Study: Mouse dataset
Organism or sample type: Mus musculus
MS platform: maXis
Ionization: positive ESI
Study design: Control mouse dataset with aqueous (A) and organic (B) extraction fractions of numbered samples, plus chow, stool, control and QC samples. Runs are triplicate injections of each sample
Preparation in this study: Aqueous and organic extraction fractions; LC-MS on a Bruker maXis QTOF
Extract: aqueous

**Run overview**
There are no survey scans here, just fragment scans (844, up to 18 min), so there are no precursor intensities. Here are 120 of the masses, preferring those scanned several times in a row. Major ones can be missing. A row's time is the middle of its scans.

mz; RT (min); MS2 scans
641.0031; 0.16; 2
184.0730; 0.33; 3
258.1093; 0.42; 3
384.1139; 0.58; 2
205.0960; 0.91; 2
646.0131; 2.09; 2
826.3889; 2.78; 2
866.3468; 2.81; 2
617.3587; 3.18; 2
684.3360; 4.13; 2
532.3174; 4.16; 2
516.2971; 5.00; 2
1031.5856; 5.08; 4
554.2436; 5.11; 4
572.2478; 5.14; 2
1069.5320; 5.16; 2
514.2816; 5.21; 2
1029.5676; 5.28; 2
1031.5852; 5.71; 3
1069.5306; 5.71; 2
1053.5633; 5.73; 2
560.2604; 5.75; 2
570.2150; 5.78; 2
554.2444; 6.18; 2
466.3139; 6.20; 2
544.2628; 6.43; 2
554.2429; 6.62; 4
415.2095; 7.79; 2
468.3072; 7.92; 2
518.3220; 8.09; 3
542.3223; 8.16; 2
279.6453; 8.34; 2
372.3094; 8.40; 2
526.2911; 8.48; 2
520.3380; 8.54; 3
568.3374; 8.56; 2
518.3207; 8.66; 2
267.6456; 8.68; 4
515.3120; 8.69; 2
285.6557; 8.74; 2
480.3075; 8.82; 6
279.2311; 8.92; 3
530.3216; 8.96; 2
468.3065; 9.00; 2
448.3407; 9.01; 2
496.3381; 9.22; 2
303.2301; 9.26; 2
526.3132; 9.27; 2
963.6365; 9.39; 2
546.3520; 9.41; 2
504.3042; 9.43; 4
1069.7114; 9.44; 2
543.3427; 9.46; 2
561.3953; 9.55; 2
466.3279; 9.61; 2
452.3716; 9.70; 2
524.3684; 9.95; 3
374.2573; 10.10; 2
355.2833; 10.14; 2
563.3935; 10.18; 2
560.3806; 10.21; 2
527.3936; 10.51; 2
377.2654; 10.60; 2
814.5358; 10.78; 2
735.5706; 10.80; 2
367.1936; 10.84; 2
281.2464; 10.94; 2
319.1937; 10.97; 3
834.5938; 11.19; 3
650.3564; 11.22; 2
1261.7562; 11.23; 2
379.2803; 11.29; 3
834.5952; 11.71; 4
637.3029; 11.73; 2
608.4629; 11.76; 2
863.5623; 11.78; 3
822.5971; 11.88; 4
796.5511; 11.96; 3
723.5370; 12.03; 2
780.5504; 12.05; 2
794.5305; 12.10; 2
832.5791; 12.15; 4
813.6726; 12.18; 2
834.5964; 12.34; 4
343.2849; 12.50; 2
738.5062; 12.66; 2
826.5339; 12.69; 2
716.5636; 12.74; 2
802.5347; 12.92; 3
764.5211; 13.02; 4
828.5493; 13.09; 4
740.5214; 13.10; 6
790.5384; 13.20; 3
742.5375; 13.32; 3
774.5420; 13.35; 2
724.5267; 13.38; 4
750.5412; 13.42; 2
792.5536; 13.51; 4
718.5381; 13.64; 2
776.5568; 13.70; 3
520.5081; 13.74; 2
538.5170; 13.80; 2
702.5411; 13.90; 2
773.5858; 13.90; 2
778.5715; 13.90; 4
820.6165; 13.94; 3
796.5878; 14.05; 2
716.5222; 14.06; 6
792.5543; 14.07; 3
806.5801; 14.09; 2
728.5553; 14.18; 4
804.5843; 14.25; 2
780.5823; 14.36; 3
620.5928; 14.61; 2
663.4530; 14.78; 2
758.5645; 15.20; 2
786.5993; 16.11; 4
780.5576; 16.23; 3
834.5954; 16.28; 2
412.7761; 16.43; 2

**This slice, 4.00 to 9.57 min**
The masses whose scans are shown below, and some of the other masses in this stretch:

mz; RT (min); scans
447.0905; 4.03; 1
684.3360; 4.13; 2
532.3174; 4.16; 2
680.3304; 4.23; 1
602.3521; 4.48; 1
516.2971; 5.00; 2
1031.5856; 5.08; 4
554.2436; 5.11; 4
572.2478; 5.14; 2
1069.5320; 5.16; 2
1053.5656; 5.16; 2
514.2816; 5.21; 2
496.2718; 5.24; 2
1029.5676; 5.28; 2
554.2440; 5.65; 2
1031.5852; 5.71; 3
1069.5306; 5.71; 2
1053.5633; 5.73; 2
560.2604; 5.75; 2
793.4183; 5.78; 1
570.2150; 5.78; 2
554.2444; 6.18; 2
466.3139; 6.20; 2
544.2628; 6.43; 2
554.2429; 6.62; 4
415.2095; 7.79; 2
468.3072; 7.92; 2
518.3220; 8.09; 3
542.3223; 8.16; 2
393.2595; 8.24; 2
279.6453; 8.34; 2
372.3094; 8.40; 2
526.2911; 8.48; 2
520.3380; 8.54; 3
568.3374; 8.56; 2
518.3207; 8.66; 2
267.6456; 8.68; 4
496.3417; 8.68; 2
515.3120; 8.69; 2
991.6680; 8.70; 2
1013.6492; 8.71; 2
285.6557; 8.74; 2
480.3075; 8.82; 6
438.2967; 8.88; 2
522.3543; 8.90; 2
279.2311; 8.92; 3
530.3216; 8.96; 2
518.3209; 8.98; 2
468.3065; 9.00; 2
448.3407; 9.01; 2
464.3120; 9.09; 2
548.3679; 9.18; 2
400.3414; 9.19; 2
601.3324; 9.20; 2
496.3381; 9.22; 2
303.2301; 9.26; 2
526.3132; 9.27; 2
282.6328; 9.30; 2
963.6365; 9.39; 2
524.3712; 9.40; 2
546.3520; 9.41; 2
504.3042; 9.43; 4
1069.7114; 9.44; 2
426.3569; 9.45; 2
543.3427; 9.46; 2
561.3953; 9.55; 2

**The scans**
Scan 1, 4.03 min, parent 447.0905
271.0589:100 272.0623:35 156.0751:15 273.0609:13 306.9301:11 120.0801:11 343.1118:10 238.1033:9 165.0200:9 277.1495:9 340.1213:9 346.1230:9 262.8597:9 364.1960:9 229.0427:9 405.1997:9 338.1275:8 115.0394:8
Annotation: Mass differences fit C6H8O6 to 271.0589. Small ions: 120.0801 C8H10N+, 115.0394 C5H7O3+.

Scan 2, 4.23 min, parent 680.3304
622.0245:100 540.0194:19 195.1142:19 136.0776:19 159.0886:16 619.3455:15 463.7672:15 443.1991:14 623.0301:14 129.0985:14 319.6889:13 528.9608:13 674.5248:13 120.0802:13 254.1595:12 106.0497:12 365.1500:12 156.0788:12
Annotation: Small ions: 120.0802 C8H10N+, 106.0497 C3H8NO3+.

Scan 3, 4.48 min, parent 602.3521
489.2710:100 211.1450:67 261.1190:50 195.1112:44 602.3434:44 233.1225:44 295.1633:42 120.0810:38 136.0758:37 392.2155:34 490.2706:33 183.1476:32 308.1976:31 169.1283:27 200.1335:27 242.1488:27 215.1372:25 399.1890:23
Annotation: Tentative composition C31H48N5O7+. (p = 0.54).
Annotated peaks:
  490.2706 = C29H36N3O4+
  399.1890 = C22H27N2O5+
  392.2155 = C20H30N3O5+
  295.1633 = C15H23N2O4+
  261.1190 = C9H17N4O5+
  242.1488 = C11H20N3O3+
  233.1225 = C8H17N4O4+
  215.1372 = C10H19N2O3+
  195.1112 = C10H15N2O2+
  183.1476 = C10H19N2O+
  136.0758 = C8H10NO+
  120.0810 = C8H10N+

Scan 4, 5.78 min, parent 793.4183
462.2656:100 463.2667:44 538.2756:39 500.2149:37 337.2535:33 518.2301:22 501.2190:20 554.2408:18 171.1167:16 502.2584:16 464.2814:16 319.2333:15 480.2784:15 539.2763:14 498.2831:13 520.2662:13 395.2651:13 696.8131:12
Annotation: Small ions: 171.1167 C13H15+.

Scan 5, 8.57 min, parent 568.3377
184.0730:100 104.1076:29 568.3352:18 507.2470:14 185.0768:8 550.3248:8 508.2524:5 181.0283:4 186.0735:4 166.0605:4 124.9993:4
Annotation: LPC 22:6, C30H50NO7P, [M+H]+; lysophosphatidylcholine by its class-specific fragments.
Annotated peaks:
  568.3352 = precursor
  550.3248 = C30H49NO6P+ loss of H2O
  124.9993 = C2H6O4P+
  104.1076 = C5H14NO+

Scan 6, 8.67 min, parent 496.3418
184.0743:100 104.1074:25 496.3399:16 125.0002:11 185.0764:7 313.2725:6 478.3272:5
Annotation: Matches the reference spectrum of LPC 16:0: C24H50NO7P, ion [M+H]+.
Annotated peaks:
  496.3399 = precursor
  478.3272 = C24H49NO6P+ loss of H2O
  313.2725 = C19H37O3+
  125.0002 = C2H6O4P+
  104.1074 = C5H14NO+

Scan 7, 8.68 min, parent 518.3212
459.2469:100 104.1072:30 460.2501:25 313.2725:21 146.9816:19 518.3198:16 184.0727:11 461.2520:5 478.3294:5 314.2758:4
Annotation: Elutes with scan 6, and the two masses fit one molecule, C24H50NO7P, as [M+H]+ there and [M+Na]+ here. Lipid LPC 16:0 (C24H50NO7P, [M+Na]+); chains and positions are not fixed. (p = 0.96).
Annotated peaks:
  478.3294 = C24H49NO6P+ loss of HNaO
  459.2469 = C21H41NaO7P+ loss of C3H9N
  313.2725 = C19H37O3+
  146.9816 = C2H5NaO4P+
  104.1072 = C5H14NO+

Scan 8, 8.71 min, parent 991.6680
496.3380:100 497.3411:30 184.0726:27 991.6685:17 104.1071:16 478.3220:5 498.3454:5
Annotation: The ion is C48H101N2O14P2+. (p = 0.98).
Annotated peaks:
  991.6685 = precursor
  104.1071 = C5H14NO+

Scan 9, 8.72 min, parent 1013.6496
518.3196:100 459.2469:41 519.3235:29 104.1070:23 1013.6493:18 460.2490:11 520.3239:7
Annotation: The ion is C48H100N2NaO14P2+. (p = 0.99). Likely class: Glycerophospholipids.
Annotated peaks:
  1013.6493 = precursor
  104.1070 = C5H14NO+

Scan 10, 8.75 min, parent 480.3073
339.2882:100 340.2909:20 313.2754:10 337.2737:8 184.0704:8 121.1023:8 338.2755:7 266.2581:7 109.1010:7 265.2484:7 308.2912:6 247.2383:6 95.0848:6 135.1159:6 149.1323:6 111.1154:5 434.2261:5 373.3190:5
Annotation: The ion is C23H47NO7P+. (p = 1.00).
Annotated peaks:
  339.2882 = C21H39O3+
  337.2737 = C21H37O3+
  313.2754 = C22H35N+•
  149.1323 = C11H17+
  135.1159 = C10H15+
  111.1154 = C8H15+
  109.1010 = C8H13+
  95.0848 = C7H11+

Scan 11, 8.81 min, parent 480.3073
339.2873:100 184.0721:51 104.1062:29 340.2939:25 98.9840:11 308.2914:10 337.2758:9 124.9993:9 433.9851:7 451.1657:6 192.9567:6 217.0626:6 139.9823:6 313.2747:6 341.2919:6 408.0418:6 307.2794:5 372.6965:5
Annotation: The ion is C23H47NO7P+. (p = 0.99). Likely class: Glycerophospholipids.
Annotated peaks:
  339.2873 = C21H39O3+
  124.9993 = C2H6O4P+
  104.1062 = C5H14NO+
  98.9840 = H4O4P+

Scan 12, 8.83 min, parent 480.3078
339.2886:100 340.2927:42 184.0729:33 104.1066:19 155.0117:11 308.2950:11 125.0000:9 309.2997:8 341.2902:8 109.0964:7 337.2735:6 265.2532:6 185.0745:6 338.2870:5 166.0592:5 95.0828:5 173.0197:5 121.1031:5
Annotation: The ion is C23H47NO7P+. (p = 1.00).
Annotated peaks:
  339.2886 = C21H39O3+
  337.2735 = C21H37O3+
  308.2950 = C20H38NO+
  265.2532 = C18H33O+
  173.0197 = C3H10O6P+
  125.0000 = C2H6O4P+
  104.1066 = C5H14NO+

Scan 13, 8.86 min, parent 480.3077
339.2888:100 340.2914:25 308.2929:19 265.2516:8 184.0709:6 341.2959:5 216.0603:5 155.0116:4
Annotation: The ion is C23H47NO7P+. (p = 1.00).
Annotated peaks:
  339.2888 = C21H39O3+
  308.2929 = C20H38NO+
  265.2516 = C18H33O+

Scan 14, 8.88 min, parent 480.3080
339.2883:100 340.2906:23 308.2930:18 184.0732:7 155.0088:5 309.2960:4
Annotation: The ion is C23H47NO7P+. (p = 1.00).
Annotated peaks:
  339.2883 = C21H39O3+
  308.2930 = C20H38NO+
  155.0088 = C3H8O5P+

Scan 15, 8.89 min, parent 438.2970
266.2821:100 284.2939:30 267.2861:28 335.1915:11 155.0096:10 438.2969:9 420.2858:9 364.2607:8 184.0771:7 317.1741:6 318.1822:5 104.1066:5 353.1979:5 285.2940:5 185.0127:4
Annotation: Likely formula C21H44NO6P ([M+H]+, ion C21H45NO6P+). (p = 0.93).
Annotated peaks:
  438.2969 = precursor
  420.2858 = C21H43NO5P+ loss of H2O
  364.2607 = C18H39NO4P+ loss of C3H6O2
  284.2939 = C18H38NO+
  266.2821 = C18H36N+
  155.0096 = C3H8O5P+
  104.1066 = C5H14NO+

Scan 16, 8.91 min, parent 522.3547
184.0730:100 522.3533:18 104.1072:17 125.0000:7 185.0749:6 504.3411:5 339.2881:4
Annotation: Level 3: LPC 18:1 | C26H52NO7P | [M+H]+.
Annotated peaks:
  522.3533 = precursor
  504.3411 = C26H51NO6P+ loss of H2O
  339.2881 = C21H39O3+
  125.0000 = C2H6O4P+
  104.1072 = C5H14NO+

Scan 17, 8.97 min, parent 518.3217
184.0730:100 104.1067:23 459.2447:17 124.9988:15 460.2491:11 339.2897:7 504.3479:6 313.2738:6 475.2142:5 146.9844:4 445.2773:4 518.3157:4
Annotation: The ion is C24H50NNaO7P+. (p = 1.00).
Annotated peaks:
  518.3157 = precursor
  459.2447 = C21H41NaO7P+ loss of C3H9N
  339.2897 = C21H39O3+
  313.2738 = C19H37O3+
  146.9844 = C4H4O4P+
  104.1067 = C5H14NO+

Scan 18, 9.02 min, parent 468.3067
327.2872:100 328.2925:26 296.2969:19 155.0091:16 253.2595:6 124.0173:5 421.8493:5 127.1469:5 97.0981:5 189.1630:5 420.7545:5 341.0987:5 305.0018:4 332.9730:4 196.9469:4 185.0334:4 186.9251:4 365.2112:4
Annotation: Level 3: LPE 17:0 | C22H46NO7P | [M+H]+. Branching and the place of the chain on the backbone are not determined.
Annotated peaks:
  327.2872 = C20H39O3+
  189.1630 = C14H21+
  155.0091 = C3H8O5P+
  127.1469 = C9H19+

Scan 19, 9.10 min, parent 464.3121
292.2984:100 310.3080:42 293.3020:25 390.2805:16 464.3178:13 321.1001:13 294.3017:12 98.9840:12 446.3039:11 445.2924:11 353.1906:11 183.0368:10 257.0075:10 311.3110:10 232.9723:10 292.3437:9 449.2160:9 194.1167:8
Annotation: The ion is C23H47NO6P+. (p = 0.99).
Annotated peaks:
  446.3039 = C23H45NO5P+ loss of H2O
  310.3080 = C20H40NO+
  292.2984 = C20H38N+
  194.1167 = C11H16NO2+
  98.9840 = H4O4P+

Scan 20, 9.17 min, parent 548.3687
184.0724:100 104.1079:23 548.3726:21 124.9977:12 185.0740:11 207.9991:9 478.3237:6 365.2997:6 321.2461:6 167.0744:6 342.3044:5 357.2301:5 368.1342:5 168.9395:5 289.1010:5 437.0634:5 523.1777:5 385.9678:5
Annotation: Lipid: LPC 20:2 (C28H54NO7P, [M+H]+).
Annotated peaks:
  548.3726 = precursor
  207.9991 = C5H7NO6P+

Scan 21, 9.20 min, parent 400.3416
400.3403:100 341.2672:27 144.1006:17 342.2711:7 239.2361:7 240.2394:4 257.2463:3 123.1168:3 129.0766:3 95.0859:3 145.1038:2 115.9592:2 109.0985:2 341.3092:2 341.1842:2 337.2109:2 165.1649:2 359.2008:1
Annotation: The ion is C23H46NO4+. (p = 1.00). Likely class: Fatty Acyls.
Annotated peaks:
  400.3403 = precursor
  341.2672 = C20H37O4+ loss of C3H9N
  257.2463 = C16H33O2+
  239.2361 = C16H31O+
  144.1006 = C7H14NO2+
  123.1168 = C9H15+
  95.0859 = C7H11+

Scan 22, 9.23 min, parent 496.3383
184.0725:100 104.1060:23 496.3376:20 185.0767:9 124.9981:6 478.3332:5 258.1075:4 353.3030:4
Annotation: [M+H]+ of LPC 16:0, C24H50NO7P (rule-based lipid annotation).
Annotated peaks:
  496.3376 = precursor
  353.3030 = C22H41O3+
  258.1075 = C8H21NO6P+
  104.1060 = C5H14NO+

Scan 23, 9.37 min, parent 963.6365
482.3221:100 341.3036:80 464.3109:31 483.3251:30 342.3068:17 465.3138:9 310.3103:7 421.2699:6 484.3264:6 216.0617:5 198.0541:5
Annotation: The ion is C46H97N2O14P2+. (p = 0.95). Likely class: Glycerophospholipids.
Annotated peaks:
  341.3036 = C21H41O3+
  310.3103 = C20H40NO+
  216.0617 = C5H15NO6P+
  198.0541 = C12H8NO2+

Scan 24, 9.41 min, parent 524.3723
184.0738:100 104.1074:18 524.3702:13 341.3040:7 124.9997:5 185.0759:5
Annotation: [M+H]+ of LPC 18:0, C26H54NO7P (rule-based lipid annotation).
Annotated peaks:
  524.3702 = precursor
  341.3040 = C21H41O3+
  124.9997 = C2H6O4P+
  104.1074 = C5H14NO+

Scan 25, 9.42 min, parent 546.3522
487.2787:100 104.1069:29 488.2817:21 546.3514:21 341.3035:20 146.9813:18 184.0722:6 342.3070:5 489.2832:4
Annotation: Comes out with scan 24, and the two masses fit one molecule, C26H54NO7P, as [M+H]+ there and [M+Na]+ here. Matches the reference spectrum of LPC 18:0: C26H54NO7P, ion [M+Na]+. Branching and the place of the chain on the backbone are not determined.
Annotated peaks:
  487.2787 = C23H45NaO7P+ loss of C3H9N
  341.3035 = C21H41O3+
  146.9813 = C2H5NaO4P+
  104.1069 = C5H14NO+

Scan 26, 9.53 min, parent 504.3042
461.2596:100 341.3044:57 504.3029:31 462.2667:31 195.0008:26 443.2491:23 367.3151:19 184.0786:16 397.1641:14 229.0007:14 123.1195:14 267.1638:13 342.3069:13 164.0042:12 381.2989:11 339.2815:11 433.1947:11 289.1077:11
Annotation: Likely the lipid LPE 18:0 (C23H48NO7P, [M+Na]+). (p = 0.76).
Annotated peaks:
  504.3029 = precursor
  461.2596 = C21H43NaO7P+ loss of C2H5N
  443.2491 = C21H41NaO6P+ loss of C2H7NO
  367.3151 = C21H44NaO3+
  341.3044 = C21H41O3+
  195.0008 = C3H9NaO6P+

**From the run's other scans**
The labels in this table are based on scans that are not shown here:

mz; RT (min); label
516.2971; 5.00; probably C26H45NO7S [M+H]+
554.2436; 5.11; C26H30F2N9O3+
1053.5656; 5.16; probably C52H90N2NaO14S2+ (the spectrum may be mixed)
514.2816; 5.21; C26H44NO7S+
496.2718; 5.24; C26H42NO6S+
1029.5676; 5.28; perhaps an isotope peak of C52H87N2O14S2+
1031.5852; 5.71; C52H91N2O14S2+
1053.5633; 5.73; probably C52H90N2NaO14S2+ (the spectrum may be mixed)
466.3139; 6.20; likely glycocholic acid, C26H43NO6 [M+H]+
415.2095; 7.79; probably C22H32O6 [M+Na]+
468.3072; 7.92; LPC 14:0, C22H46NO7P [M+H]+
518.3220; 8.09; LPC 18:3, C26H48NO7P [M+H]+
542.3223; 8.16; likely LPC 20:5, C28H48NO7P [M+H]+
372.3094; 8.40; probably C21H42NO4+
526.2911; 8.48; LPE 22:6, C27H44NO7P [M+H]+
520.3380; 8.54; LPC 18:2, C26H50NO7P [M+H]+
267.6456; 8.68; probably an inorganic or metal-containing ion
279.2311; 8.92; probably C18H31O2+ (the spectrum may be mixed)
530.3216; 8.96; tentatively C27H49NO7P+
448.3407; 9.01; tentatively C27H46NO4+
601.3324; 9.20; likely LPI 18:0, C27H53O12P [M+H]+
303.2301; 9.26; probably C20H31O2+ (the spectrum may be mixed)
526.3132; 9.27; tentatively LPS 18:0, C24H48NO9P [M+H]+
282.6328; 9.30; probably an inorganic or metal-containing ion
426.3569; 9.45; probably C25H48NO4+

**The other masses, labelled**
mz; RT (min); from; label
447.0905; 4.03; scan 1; unlabelled
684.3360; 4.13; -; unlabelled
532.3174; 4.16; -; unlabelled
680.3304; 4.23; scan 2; unlabelled
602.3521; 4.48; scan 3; tentatively C31H48N5O7+
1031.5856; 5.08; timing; probably [2M+H]+ of the molecule that gives 516.2971 (C26H45NO7S)
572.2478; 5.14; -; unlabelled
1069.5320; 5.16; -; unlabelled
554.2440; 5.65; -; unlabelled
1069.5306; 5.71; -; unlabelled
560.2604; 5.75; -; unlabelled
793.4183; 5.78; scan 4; unlabelled
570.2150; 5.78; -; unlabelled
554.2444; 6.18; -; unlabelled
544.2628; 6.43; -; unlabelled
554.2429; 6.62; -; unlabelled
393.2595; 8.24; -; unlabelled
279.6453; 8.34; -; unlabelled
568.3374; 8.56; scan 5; LPC 22:6, C30H50NO7P [M+H]+
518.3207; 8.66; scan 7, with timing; probably [M+Na]+ of the molecule that gives 496.3417 (putatively LPC 16:0)
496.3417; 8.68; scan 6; putatively LPC 16:0, C24H50NO7P [M+H]+
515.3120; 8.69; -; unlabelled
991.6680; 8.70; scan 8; C48H101N2O14P2+
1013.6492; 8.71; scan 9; C48H100N2NaO14P2+
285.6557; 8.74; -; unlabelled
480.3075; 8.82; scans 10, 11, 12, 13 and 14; C23H47NO7P+
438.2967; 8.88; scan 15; probably C21H44NO6P [M+H]+
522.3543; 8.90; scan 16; LPC 18:1, C26H52NO7P [M+H]+
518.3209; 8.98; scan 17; C24H50NNaO7P+
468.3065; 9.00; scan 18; LPE 17:0, C22H46NO7P [M+H]+
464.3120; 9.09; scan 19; C23H47NO6P+
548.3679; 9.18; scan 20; LPC 20:2, C28H54NO7P [M+H]+
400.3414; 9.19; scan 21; C23H46NO4+
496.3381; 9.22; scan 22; LPC 16:0, C24H50NO7P [M+H]+
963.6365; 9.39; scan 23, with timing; probably [2M+H]+ of the molecule that gives 504.3042 (likely LPE 18:0)
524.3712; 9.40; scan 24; LPC 18:0, C26H54NO7P [M+H]+
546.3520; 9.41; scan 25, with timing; probably [M+Na]+ of the molecule that gives 524.3712 (LPC 18:0)
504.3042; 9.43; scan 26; likely LPE 18:0, C23H48NO7P [M+Na]+
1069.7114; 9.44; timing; probably [2M+Na]+ of the molecule that gives 524.3712 (LPC 18:0)
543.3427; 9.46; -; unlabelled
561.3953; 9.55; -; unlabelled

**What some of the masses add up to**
- At 5.00 min, 2 masses probably come from one molecule, C26H45NO7S: 516.2971 [M+H]+ and 1031.5856 [2M+H]+.
- At 8.68 min, 2 masses probably come from one molecule, putatively LPC 16:0 (C24H50NO7P): 496.3417 [M+H]+ and 518.3207 [M+Na]+.
- At 9.40 min, 3 masses probably come from one molecule, LPC 18:0 (C26H54NO7P): 524.3712 [M+H]+, 546.3520 [M+Na]+ and 1069.7114 [2M+Na]+.
- At 9.43 min, 2 masses probably come from one molecule, likely LPE 18:0 (C23H48NO7P): 504.3042 [M+Na]+ and 963.6365 [2M+H]+.